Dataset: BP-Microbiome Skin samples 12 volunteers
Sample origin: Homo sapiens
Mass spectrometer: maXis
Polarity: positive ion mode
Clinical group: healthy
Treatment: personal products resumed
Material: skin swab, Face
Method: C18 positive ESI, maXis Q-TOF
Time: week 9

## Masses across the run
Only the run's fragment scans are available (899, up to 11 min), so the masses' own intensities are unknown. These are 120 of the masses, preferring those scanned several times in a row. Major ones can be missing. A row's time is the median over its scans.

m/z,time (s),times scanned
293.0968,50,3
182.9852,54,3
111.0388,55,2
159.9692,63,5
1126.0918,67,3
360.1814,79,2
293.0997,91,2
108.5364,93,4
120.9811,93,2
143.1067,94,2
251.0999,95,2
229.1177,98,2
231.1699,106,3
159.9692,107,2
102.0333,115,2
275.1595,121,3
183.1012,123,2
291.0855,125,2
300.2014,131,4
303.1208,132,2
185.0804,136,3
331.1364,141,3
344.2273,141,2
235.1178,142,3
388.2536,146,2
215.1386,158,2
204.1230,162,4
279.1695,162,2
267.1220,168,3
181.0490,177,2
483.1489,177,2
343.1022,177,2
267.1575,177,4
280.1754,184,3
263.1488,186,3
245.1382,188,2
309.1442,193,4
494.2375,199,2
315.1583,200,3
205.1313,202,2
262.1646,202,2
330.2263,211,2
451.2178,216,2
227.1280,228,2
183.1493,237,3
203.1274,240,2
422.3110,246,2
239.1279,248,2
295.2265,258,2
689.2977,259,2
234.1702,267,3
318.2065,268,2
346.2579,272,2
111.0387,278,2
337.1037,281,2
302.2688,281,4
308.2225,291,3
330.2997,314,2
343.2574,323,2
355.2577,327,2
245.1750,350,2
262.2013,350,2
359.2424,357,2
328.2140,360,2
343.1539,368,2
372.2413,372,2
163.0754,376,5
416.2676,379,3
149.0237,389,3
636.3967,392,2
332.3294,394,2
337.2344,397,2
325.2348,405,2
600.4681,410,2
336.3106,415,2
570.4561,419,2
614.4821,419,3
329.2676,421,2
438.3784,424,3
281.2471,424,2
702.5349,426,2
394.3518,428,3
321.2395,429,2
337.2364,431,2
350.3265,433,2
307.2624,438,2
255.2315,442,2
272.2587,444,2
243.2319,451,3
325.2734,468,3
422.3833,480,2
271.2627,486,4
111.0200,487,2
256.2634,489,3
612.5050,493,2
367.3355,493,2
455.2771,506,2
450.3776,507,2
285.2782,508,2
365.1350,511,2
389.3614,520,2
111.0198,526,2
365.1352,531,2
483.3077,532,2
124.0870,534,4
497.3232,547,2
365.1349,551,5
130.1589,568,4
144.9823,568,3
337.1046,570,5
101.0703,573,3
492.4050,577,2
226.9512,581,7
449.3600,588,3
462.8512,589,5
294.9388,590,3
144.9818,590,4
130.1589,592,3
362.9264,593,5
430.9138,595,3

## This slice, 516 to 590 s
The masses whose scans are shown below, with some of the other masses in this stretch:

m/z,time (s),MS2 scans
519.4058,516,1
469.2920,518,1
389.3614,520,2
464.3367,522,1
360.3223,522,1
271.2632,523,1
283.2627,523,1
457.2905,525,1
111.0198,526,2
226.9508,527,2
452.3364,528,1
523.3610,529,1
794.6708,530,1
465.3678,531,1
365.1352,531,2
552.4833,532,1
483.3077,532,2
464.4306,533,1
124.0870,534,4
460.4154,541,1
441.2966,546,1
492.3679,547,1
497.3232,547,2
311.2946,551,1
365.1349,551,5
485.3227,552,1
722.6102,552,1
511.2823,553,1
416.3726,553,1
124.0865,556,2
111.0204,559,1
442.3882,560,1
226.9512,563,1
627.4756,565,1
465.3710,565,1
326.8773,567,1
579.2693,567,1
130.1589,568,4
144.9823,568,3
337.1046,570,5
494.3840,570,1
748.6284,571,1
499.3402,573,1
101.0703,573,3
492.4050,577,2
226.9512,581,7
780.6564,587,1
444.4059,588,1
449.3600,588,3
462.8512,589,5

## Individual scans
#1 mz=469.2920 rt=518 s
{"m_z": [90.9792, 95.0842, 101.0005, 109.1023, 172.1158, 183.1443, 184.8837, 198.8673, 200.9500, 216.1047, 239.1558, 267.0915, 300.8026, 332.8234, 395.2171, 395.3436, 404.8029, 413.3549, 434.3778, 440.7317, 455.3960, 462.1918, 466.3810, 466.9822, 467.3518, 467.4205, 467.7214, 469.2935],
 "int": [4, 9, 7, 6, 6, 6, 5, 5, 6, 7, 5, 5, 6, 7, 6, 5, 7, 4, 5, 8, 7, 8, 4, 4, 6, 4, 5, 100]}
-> Best ion formula, uncertain: C27H42NaO5+. This ion alone may not settle the call.

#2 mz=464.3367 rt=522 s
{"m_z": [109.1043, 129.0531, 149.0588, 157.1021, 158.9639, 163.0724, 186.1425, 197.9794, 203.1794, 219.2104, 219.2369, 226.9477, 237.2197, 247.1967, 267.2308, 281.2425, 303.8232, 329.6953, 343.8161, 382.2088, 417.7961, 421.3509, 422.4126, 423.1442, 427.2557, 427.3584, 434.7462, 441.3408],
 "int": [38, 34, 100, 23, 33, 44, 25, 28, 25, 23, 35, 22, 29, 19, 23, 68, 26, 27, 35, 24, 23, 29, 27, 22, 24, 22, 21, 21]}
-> Best ion formula, uncertain: C27H46NO5+. Much of the strong signal is not assigned to this ion.

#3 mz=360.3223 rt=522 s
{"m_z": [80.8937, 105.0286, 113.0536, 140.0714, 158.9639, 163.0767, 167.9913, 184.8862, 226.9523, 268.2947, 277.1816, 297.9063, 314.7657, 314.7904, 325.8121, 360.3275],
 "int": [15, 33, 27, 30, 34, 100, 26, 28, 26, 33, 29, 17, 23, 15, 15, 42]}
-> Composition C22H43NNaO+; not identified further. This ion alone may not settle the call. Much of the strong signal is not assigned to this ion.

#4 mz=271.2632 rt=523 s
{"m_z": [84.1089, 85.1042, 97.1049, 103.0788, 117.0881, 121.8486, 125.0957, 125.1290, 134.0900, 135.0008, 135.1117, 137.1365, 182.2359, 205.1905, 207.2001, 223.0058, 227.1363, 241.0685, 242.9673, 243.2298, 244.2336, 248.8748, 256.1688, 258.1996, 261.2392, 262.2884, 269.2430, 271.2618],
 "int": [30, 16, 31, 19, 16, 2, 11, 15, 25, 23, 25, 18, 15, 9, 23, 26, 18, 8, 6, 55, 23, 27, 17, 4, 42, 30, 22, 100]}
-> Best ion formula, uncertain: C17H35O2+. Much of the strong signal is not assigned to this ion.

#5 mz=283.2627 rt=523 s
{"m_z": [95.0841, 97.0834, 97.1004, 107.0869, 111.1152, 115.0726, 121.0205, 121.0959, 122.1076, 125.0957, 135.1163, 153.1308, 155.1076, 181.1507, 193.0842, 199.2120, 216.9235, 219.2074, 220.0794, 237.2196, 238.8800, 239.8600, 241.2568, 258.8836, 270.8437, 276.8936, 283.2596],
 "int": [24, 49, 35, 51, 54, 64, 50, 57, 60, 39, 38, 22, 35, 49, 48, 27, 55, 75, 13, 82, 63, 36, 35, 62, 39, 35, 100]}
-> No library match. Formula: undetermined. Neutral losses: C2H6O to 237.2196. By mass alone: 155.1076 C9H15O2+, 97.1004 C7H13+.

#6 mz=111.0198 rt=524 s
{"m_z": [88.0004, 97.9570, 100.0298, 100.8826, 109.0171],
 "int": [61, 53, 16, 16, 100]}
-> Best ion formula, uncertain: C2H8O3P+. This scan alone may not settle the call. Much of the strong signal is not assigned to this ion.

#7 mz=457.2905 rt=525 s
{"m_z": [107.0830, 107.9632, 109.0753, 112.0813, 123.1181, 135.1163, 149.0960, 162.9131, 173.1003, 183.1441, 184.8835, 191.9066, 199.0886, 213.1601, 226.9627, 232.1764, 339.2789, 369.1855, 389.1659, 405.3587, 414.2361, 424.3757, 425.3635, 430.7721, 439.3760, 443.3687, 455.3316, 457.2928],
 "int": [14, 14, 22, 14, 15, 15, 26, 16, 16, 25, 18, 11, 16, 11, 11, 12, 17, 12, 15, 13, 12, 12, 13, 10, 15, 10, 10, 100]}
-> Best ion formula, uncertain: C26H42NaO5+. This ion alone may not settle the call. Much of the strong signal is not assigned to this ion.

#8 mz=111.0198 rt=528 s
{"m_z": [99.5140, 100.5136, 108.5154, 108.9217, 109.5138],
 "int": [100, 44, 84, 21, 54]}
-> Best ion formula, uncertain: C2H8O3P+. This scan alone may not settle the call. Much of the strong signal is not assigned to this ion.

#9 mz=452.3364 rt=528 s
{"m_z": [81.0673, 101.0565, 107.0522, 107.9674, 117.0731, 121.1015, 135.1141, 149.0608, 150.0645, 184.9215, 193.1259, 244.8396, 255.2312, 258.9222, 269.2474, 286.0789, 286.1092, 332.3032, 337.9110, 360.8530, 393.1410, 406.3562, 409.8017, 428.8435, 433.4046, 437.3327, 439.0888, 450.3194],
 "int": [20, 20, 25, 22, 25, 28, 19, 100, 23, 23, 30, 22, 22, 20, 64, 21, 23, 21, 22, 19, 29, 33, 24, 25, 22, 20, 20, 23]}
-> Best ion formula, uncertain: C26H46NO5+. Much of the strong signal is not assigned to this ion.

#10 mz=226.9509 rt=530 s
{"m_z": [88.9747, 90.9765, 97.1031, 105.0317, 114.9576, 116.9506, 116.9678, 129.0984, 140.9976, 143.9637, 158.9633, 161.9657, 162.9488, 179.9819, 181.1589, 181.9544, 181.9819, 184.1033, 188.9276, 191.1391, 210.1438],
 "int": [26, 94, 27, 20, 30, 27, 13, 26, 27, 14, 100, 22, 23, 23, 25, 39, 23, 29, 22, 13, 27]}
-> Likely salt cluster ion. This scan alone may not settle the call. Confidence 0.78.

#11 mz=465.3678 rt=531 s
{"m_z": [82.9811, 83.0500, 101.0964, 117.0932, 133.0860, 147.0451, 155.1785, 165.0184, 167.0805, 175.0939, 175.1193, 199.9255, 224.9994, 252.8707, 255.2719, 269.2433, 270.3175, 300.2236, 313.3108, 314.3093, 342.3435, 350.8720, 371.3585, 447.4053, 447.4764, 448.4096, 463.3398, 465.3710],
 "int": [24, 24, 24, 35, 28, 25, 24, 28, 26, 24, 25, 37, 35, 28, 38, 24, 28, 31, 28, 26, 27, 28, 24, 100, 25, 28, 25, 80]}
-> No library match. Formula: undetermined. By mass alone: 155.1785 C11H23+, 83.0500 C5H7O+.

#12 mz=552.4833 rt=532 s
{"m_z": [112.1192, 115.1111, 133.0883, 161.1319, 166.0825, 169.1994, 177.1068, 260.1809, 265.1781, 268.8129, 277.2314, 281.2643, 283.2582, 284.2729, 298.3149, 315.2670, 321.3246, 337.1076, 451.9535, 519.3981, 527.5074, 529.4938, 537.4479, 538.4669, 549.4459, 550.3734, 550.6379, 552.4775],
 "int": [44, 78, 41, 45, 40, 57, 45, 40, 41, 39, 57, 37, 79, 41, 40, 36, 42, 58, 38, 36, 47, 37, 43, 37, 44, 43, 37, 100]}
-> Best ion formula, uncertain: C30H66NO7+. This scan alone may not settle the call. Much of the strong signal is not assigned to this ion.

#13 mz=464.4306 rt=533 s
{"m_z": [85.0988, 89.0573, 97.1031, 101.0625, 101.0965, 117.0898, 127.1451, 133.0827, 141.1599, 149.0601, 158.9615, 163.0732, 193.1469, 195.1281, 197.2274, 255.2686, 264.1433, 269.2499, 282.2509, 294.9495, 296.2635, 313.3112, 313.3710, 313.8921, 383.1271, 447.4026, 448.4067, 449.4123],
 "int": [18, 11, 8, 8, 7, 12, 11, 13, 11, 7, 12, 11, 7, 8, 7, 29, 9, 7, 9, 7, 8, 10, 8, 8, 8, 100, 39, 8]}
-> C26H58NO5+; most likely C26H54O5 as [M+NH4]+. No structure assigned. This scan alone may not settle the call. Confidence 0.70.
Assigned peaks: m/z 101.0965 C6H13O+; m/z 117.0898 C6H13O2+; m/z 197.2274 C14H29+; m/z 255.2686 C17H35O+; m/z 447.4026 C26H55O5+ (loss of NH3)
Possible structures for C26H54O5 [M+NH4]+ (probability): 24% 2-[2-[2-(2-octadecoxyethoxy)ethoxy]ethoxy]ethanol, CCCCCCCCCCCCCCCCCCOCCOCCOCCOCCO; 76% none of these

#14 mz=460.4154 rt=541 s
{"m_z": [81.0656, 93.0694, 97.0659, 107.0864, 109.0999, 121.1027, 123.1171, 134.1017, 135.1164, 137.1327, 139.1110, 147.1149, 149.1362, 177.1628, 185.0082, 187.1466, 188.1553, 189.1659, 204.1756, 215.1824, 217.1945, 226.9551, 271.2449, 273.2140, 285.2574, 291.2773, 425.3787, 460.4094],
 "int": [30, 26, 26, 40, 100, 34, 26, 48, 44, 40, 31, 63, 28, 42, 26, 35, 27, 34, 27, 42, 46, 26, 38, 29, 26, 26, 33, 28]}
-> Best ion formula, uncertain: C30H54NO2+.

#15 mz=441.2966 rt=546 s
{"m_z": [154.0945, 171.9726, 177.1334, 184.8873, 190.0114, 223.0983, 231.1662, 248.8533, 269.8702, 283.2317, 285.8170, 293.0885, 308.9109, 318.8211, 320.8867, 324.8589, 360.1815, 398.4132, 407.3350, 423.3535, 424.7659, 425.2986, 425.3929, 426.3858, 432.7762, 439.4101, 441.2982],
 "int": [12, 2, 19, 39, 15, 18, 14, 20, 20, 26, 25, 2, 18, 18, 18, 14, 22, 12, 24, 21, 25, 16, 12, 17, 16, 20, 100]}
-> Composition C26H42NaO4+; not identified further. This ion alone may not settle the call. Much of the strong signal is not assigned to this ion.

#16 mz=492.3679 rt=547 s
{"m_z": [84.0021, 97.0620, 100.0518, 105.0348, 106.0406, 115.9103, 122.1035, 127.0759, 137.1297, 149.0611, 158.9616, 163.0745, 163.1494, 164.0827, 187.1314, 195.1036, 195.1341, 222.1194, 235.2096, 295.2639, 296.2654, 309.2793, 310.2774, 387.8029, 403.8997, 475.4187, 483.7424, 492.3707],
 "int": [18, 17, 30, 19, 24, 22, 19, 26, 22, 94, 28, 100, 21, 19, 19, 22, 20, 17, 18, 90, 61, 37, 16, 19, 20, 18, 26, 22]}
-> Best ion formula, uncertain: C29H50NO5+.

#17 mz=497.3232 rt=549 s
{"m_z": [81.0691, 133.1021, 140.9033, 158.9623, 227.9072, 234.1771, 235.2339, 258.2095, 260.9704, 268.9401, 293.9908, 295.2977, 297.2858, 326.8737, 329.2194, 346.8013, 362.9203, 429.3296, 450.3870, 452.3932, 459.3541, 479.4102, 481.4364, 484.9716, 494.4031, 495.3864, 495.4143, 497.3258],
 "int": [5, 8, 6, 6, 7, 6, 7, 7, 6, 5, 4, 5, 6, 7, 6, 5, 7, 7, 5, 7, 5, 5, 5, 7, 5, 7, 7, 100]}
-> Best ion formula, uncertain: C29H46NaO5+. This ion alone may not settle the call.

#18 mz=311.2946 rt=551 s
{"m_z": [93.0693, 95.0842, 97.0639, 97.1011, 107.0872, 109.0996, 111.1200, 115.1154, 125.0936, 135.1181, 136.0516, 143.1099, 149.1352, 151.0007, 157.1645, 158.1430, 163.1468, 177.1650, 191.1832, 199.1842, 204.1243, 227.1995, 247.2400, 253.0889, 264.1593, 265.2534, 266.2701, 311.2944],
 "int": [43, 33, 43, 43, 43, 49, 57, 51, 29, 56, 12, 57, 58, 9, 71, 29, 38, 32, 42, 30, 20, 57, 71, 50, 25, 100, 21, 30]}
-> C20H39O2+; most likely C20H38O2 as [M+H]+. No structure assigned.

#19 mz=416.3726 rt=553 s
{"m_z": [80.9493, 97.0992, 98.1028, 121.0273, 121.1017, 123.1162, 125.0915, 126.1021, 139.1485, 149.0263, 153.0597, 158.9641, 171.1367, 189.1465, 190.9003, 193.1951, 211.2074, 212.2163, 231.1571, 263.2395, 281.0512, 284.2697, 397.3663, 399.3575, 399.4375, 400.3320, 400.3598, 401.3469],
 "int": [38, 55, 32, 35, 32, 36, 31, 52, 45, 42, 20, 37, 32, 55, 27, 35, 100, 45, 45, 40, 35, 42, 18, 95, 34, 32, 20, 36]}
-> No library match. Formula: undetermined. By mass alone: 139.1485 C10H19+, 121.1017 C9H13+.

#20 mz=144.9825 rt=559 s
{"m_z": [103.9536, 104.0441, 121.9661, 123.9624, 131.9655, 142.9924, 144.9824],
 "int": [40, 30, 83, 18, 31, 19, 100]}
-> Likely inorganic or metal-containing ion. Confidence 0.80.

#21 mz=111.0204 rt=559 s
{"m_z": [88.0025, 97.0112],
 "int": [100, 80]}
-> Best ion formula, uncertain: C2H8O3P+. This scan alone may not settle the call.

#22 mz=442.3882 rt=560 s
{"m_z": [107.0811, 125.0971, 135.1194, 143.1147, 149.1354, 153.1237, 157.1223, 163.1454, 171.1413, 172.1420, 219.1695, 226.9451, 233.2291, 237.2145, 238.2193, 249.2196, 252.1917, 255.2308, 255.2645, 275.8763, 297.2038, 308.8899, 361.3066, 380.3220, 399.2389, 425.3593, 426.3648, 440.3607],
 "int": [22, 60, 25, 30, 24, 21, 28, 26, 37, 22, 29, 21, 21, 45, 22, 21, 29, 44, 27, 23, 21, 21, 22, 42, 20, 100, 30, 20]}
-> Best ion formula, uncertain: C26H52NO4+. Much of the strong signal is not assigned to this ion.

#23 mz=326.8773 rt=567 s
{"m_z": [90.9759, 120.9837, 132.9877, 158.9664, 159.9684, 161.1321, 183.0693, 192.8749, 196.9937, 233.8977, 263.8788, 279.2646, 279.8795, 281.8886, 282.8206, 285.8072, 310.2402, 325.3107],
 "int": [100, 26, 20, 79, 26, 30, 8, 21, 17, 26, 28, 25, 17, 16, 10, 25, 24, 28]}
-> Likely inorganic or metal-containing ion. This scan alone may not settle the call. Confidence 0.78.

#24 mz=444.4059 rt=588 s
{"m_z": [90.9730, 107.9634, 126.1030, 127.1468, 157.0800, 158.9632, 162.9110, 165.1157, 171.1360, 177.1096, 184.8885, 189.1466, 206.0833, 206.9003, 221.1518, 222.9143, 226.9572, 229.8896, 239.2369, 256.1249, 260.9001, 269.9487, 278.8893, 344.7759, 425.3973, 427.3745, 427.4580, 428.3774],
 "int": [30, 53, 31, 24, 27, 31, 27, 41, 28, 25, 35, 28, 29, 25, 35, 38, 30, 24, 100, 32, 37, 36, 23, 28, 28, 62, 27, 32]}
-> Best ion formula, uncertain: C26H54NO4+. Much of the strong signal is not assigned to this ion.

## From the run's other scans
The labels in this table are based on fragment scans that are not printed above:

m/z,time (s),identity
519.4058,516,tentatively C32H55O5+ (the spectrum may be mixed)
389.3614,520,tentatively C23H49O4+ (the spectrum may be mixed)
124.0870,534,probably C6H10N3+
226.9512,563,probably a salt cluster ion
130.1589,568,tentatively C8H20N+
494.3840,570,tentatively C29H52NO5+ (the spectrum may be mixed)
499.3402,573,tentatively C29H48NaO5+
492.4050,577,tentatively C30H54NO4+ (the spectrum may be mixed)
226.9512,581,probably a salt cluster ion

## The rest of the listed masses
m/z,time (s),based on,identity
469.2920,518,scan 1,tentatively C27H42NaO5+
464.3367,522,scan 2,tentatively C27H46NO5+ (the spectrum may be mixed)
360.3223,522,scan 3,probably C22H43NNaO+ (the spectrum may be mixed)
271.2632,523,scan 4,tentatively C17H35O2+ (the spectrum may be mixed)
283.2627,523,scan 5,unassigned
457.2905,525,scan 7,tentatively C26H42NaO5+ (the spectrum may be mixed)
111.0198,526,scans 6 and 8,tentatively C2H8O3P+ (the spectrum may be mixed)
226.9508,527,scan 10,probably a salt cluster ion
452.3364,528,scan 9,tentatively C26H46NO5+ (the spectrum may be mixed)
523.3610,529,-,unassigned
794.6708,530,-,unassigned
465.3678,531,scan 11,unassigned
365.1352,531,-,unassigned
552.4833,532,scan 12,tentatively C30H66NO7+ (the spectrum may be mixed)
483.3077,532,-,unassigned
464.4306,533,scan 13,probably C26H54O5 [M+NH4]+
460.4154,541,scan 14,tentatively C30H54NO2+
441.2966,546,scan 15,probably C26H42NaO4+ (the spectrum may be mixed)
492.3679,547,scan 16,tentatively C29H50NO5+
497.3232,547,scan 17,tentatively C29H46NaO5+
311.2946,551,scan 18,probably C20H38O2 [M+H]+
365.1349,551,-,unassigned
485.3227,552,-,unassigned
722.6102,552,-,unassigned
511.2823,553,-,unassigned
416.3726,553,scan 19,unassigned
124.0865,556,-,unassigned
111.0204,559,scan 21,tentatively C2H8O3P+
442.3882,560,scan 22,tentatively C26H52NO4+ (the spectrum may be mixed)
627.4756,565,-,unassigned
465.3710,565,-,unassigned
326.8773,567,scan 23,probably an inorganic or metal-containing ion
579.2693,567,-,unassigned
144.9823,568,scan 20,probably an inorganic or metal-containing ion
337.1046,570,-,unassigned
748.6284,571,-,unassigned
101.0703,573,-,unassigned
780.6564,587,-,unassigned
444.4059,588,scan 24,tentatively C26H54NO4+ (the spectrum may be mixed)
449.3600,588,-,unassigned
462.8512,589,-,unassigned